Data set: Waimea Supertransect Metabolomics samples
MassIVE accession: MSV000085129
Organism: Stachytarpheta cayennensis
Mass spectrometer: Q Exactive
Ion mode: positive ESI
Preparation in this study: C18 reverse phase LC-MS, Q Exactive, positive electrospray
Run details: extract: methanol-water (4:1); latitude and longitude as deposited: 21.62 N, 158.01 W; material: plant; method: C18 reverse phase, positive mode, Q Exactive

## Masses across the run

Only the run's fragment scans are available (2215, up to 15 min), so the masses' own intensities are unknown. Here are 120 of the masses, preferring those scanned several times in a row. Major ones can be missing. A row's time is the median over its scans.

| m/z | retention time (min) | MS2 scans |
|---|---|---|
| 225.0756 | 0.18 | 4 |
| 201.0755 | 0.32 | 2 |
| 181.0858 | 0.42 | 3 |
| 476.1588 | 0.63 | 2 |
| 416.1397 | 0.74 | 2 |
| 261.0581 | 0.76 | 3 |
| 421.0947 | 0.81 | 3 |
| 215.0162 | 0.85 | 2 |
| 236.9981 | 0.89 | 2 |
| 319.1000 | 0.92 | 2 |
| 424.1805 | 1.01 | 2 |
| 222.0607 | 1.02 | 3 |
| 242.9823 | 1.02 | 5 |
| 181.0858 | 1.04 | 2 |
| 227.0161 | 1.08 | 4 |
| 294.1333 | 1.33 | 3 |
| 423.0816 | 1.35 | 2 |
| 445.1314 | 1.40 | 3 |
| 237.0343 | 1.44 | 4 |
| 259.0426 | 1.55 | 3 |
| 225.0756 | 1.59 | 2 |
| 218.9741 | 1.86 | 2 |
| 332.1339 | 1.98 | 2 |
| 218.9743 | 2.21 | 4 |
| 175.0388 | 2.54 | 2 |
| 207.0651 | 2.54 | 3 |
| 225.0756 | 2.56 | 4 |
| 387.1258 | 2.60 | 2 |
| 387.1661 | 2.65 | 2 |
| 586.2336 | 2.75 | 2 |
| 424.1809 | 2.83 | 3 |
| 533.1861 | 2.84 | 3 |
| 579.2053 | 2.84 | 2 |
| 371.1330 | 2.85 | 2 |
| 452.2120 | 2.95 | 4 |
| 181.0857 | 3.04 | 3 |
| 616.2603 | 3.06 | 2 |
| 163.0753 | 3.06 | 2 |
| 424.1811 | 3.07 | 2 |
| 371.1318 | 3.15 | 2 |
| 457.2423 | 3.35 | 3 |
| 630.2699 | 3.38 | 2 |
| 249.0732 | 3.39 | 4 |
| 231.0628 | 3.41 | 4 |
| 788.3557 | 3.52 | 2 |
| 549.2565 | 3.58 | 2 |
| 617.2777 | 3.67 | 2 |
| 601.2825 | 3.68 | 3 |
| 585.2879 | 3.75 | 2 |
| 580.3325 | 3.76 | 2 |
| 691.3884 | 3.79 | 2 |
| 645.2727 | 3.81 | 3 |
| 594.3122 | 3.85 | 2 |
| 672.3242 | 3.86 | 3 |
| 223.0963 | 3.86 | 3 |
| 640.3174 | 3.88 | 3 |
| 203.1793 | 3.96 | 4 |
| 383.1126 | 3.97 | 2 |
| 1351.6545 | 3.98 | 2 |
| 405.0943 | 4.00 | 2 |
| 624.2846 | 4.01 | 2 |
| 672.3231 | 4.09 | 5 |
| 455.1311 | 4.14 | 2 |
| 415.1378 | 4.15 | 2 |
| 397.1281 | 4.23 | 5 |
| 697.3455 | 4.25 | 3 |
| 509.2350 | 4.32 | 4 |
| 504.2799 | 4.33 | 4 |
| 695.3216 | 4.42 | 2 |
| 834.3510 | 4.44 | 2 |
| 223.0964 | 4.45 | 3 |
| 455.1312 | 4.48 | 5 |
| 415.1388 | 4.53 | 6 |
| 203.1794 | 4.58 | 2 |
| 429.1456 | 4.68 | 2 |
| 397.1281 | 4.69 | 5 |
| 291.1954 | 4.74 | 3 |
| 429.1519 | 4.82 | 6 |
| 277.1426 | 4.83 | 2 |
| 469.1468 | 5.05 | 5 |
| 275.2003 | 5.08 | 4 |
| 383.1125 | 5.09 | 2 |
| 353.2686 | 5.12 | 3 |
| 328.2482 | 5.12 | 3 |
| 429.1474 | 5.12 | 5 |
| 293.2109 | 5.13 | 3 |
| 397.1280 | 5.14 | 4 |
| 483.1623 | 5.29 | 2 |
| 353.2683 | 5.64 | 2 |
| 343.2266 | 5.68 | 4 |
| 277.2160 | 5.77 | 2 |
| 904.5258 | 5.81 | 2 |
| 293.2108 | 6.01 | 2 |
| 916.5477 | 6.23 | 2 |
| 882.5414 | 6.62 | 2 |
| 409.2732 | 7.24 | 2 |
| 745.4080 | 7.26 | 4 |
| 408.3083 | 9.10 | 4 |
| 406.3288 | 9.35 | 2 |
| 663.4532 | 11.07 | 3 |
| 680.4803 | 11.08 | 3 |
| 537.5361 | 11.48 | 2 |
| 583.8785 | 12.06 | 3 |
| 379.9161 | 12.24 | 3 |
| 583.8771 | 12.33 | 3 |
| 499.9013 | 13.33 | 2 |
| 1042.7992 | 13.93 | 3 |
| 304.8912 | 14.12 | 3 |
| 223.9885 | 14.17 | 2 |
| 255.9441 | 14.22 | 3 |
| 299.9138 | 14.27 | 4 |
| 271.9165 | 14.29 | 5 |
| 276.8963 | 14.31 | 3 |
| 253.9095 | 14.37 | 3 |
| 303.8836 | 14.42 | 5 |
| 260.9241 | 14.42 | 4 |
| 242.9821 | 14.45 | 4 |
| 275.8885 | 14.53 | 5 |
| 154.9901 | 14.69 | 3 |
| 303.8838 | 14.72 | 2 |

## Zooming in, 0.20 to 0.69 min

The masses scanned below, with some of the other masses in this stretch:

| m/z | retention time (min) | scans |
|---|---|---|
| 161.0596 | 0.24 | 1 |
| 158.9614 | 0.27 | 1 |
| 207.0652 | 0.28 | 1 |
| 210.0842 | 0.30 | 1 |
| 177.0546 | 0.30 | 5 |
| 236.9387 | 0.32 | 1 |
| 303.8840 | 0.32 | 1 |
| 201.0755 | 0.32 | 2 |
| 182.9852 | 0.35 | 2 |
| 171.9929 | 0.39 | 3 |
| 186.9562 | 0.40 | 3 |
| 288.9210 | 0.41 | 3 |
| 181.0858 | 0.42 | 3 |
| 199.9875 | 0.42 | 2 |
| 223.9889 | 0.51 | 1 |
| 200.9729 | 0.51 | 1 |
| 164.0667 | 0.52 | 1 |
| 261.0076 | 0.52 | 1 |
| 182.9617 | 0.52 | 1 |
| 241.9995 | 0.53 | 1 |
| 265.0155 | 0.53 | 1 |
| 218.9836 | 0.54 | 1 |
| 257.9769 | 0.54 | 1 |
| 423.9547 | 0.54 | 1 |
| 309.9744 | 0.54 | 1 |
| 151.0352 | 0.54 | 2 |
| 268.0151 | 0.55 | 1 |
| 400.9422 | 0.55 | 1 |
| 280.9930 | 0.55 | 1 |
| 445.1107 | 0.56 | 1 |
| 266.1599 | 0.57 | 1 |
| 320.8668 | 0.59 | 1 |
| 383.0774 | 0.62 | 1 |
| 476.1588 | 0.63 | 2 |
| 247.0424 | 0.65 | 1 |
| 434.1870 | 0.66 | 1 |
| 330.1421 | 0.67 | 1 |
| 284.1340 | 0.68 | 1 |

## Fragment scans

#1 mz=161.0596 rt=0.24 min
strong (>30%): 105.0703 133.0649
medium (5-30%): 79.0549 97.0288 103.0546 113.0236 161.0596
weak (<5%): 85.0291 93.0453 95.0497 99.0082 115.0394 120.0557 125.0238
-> Ion formula C10H9O2+; adduct and structure open.
Assigned peaks: 79.0549 = C6H7+ loss of C4H2O2 | 97.0288 = C5H5O2+ loss of C5H4 | 103.0546 = C8H7+ loss of C2H2O2 | 105.0703 = C8H9+ loss of C2O2 | 133.0649 = C9H9O+ loss of CO | 161.0596 = C10H9O2+ (precursor)

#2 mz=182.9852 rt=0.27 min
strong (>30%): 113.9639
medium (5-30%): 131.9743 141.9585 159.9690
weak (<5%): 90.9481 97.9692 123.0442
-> Reads as inorganic or metal-containing ion.

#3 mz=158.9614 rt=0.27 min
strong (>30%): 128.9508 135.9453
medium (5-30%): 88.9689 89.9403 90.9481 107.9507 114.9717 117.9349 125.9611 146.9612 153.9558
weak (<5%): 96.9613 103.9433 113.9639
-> Reads as salt cluster ion.

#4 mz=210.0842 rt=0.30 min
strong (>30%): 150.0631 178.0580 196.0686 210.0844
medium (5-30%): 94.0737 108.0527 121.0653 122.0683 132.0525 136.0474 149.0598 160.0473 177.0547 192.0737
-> Ion formula C11H13O4+; adduct and structure open. What was isolated is the M+1 isotope of that ion.

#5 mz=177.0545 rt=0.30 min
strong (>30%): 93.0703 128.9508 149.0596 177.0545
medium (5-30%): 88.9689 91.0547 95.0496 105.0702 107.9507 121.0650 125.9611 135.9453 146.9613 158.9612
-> Ion formula probably C10H9O3+.
Assigned peaks: 91.0547 = C7H7+ loss of C3H2O3 | 93.0703 = C7H9+ loss of C3O3 | 95.0496 = C6H7O+ loss of C4H2O2 | 105.0702 = C8H9+ loss of C2O3 | 121.0650 = C8H9O+ loss of C2O2 | 149.0596 = C9H9O2+ loss of CO | 177.0545 = C10H9O3+ (precursor)

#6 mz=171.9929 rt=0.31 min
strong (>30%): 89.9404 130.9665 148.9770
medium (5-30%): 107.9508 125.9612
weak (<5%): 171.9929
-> Reads as inorganic or metal-containing ion.

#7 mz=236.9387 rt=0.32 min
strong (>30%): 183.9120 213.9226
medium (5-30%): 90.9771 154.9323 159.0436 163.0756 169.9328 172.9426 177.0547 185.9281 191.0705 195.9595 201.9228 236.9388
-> Reads as inorganic or metal-containing ion.

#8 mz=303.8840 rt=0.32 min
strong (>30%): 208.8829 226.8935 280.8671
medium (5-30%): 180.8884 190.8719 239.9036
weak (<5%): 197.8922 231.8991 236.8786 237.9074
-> Reads as inorganic or metal-containing ion.

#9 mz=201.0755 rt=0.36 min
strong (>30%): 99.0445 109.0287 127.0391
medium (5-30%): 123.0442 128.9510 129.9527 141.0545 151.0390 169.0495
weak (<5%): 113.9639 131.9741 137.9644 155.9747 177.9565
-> Likely formula C9H12O5 ([M+H]+, ion C9H13O5+).
Assigned peaks: 99.0445 = C5H7O2+ loss of C4H6O3 | 109.0287 = C6H5O2+ loss of C3H8O3 | 123.0442 = C7H7O2+ loss of C2H6O3 | 127.0391 = C6H7O3+ loss of C3H6O2 | 141.0545 = C7H9O3+ loss of C2H4O2 | 151.0390 = C8H7O3+ | 169.0495 = C8H9O4+ loss of CH4O

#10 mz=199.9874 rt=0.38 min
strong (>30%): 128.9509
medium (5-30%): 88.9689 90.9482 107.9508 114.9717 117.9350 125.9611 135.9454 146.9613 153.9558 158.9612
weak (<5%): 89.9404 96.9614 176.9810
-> Reads as inorganic or metal-containing ion.

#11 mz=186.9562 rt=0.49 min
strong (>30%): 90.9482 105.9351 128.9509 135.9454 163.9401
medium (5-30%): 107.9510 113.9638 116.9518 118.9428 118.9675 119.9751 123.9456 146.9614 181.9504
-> Reads as inorganic or metal-containing ion.

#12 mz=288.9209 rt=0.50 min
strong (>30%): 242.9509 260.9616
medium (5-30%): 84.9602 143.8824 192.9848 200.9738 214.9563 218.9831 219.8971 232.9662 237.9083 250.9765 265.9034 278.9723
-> Reads as inorganic or metal-containing ion.

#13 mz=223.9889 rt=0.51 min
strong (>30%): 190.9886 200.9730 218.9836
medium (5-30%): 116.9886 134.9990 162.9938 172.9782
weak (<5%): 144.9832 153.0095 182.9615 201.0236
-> Reads as metal adduct ion.

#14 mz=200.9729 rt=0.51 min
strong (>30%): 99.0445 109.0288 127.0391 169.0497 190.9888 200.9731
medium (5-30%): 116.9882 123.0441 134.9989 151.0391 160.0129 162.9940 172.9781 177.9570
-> Reads as inorganic or metal-containing ion. A better scan would help confirm this.

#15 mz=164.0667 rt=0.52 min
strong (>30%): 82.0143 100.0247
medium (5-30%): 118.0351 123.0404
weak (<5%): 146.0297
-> Likely magnesium adduct ion: MgC6H10N3O+.

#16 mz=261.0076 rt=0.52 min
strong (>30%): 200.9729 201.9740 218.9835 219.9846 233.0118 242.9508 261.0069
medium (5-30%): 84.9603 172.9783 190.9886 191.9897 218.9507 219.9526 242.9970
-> Reads as inorganic or metal-containing ion.

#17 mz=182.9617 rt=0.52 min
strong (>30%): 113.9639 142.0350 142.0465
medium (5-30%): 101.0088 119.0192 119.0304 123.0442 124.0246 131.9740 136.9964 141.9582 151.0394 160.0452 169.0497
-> Reads as inorganic or metal-containing ion. A better scan would help confirm this.

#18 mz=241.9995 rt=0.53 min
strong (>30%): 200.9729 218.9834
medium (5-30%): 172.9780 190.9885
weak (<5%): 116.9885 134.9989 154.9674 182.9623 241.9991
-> Reads as inorganic or metal-containing ion.

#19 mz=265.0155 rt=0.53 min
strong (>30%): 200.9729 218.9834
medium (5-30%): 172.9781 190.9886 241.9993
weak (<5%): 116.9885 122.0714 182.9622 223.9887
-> Reads as metal adduct ion.

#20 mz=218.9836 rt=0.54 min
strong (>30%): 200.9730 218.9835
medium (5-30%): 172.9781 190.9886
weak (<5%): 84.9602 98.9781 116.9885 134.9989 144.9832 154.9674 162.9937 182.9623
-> Reads as inorganic or metal-containing ion. A better scan would help confirm this.

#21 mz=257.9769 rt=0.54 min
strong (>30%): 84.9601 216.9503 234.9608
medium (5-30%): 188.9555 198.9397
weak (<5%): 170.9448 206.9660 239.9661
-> Reads as inorganic or metal-containing ion.

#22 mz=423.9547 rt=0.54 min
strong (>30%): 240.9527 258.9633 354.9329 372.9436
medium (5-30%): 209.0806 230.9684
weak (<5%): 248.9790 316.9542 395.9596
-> Reads as inorganic or metal-containing ion.

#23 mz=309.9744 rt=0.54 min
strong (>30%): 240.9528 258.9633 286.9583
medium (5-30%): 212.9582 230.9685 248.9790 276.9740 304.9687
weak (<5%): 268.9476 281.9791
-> Reads as inorganic or metal-containing ion.

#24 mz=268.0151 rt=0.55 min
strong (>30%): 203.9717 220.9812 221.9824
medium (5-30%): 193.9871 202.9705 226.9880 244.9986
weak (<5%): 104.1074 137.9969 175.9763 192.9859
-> Reads as inorganic or metal-containing ion.

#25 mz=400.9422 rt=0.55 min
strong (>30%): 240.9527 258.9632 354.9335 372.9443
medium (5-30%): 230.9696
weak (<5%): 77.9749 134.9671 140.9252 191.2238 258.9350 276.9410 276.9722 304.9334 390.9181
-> Reads as inorganic or metal-containing ion.

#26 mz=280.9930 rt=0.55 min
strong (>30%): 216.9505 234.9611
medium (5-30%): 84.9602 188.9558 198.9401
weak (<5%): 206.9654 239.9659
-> Reads as inorganic or metal-containing ion.

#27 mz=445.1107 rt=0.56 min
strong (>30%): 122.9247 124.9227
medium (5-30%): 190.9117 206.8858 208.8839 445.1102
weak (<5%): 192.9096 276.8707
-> Ion formula probably C17H26KO11+. Another ion of the same compound would help confirm this. Some main peaks are unassigned, so the spectrum may be mixed.

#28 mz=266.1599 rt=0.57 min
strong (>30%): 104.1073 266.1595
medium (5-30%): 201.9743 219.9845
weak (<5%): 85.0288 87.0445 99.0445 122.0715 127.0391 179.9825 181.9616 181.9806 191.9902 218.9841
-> Likely formula C11H24NO6 ([M]+, ion C11H24NO6+). A better scan would help confirm this.
Assigned peaks: 87.0445 = C4H7O2+ loss of C7H17NO4 | 104.1073 = C5H14NO+ loss of C6H10O5 | 266.1595 = C11H24NO6+ (precursor)
Possible structures for C11H24NO6 [M]+ (probability): C[N+](C)(C)CCOC1OC(CO)C(O)C(O)C1O, p=0.43 | none of these, p=0.57

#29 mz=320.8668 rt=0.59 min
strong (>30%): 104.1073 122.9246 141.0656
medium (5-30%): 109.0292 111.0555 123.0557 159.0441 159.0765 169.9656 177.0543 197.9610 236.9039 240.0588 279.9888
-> Fragments with one fitting formula: 111.0555 C5H7N2O+, 104.1073 C5H14NO+. Possible markers: 104.1073 (choline).

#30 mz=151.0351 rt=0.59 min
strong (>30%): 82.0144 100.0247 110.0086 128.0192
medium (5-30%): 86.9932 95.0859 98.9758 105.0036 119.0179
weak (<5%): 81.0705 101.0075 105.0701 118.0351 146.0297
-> Likely magnesium adduct ion: MgC5H7N2O2+.

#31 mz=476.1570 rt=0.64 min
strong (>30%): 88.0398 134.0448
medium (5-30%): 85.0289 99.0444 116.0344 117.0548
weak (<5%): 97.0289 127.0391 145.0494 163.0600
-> Fragments with one fitting formula: 117.0548 C5H9O3+, 116.0344 C4H6NO3+, 99.0444 C5H7O2+, 88.0398 C3H6NO2+, 85.0289 C4H5O2+.

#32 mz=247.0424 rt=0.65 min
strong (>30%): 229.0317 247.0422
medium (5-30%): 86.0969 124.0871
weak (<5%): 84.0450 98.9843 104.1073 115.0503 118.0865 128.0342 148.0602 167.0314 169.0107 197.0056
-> Losses from the precursor: H2O to 229.0317. Fragments with one fitting formula: 128.0342 C5H6NO3+.

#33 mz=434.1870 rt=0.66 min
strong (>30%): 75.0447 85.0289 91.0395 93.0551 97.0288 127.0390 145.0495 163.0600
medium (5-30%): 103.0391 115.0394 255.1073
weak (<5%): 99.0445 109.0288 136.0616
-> Likely formula C15H28O13 ([M+NH4]+, ion C15H32NO13+). Class: Glycerolipids.
Assigned peaks: 75.0447 = C3H7O2+ | 85.0289 = C4H5O2+ | 91.0395 = C3H7O3+ | 93.0551 = C3H9O3+ | 97.0288 = C5H5O2+ | 99.0445 = C5H7O2+ | 103.0391 = C4H7O3+ | 115.0394 = C5H7O3+ | 127.0390 = C6H7O3+ | 145.0495 = C6H9O4+ | 163.0600 = C6H11O5+ | 255.1073 = C9H19O8+ loss of C6H13NO5
Possible structures for C15H28O13 [M+NH4]+ (probability): OCC(O)COC1OC(COC2OC(CO)C(O)C(O)C2O)C(O)C(O)C1O, p=0.09 | OCC1OC(OCC(O)COC2OC(CO)C(O)C(O)C2O)C(O)C(O)C1O, p=0.05 | 2-(D-glucopyranosyloxy)-3-hydroxypropyl D-galactopyranoside, OCC(COC1OC(CO)C(O)C(O)C1O)OC1OC(CO)C(O)C(O)C1O, p=0.04 | none of these, p=0.82

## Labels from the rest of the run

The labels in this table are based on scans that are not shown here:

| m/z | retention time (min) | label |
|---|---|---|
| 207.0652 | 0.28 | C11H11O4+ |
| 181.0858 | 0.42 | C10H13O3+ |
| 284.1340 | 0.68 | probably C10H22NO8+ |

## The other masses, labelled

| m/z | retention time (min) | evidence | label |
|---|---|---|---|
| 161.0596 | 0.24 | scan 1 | C10H9O2+ |
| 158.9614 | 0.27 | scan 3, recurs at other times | probably a salt cluster ion (perhaps background, or a peak's tail) |
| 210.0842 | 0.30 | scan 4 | perhaps an isotope peak of C11H13O4+ |
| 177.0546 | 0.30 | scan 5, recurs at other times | tentatively C10H9O3+ (perhaps background, or a peak's tail) |
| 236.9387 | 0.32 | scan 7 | probably an inorganic or metal-containing ion |
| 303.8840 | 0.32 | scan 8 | probably an inorganic or metal-containing ion |
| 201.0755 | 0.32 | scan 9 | probably C9H12O5 [M+H]+ |
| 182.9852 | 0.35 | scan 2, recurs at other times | probably an inorganic or metal-containing ion (perhaps background, or a peak's tail) |
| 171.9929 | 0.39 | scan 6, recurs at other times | probably an inorganic or metal-containing ion (perhaps background, or a peak's tail) |
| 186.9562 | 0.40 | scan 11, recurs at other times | probably an inorganic or metal-containing ion (perhaps background, or a peak's tail) |
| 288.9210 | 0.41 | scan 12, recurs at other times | probably an inorganic or metal-containing ion (perhaps background, or a peak's tail) |
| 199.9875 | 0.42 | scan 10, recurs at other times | probably an inorganic or metal-containing ion (perhaps background, or a peak's tail) |
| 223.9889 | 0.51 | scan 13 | probably a metal adduct ion |
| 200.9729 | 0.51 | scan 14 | probably an inorganic or metal-containing ion |
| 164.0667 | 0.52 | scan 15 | probably a magnesium adduct ion |
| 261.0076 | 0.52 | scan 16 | probably an inorganic or metal-containing ion |
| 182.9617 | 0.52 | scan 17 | probably an inorganic or metal-containing ion |
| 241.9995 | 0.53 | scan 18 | probably an inorganic or metal-containing ion |
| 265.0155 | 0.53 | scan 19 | probably a metal adduct ion |
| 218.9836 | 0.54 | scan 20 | probably an inorganic or metal-containing ion |
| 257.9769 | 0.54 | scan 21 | probably an inorganic or metal-containing ion |
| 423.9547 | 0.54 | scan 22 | probably an inorganic or metal-containing ion |
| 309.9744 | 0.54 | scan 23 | probably an inorganic or metal-containing ion |
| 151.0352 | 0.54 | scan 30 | probably a magnesium adduct ion |
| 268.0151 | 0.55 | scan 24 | probably an inorganic or metal-containing ion |
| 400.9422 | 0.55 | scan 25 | probably an inorganic or metal-containing ion |
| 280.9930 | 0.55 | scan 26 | probably an inorganic or metal-containing ion |
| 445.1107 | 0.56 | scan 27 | tentatively C17H26KO11+ (the spectrum may be mixed) |
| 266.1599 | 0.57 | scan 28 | probably C11H24NO6 [M]+ |
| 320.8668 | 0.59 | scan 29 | unlabelled |
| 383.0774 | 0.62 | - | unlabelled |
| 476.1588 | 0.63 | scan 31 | unlabelled |
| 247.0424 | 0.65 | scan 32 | unlabelled |
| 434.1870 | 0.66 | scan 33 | probably C15H28O13 [M+NH4]+ |
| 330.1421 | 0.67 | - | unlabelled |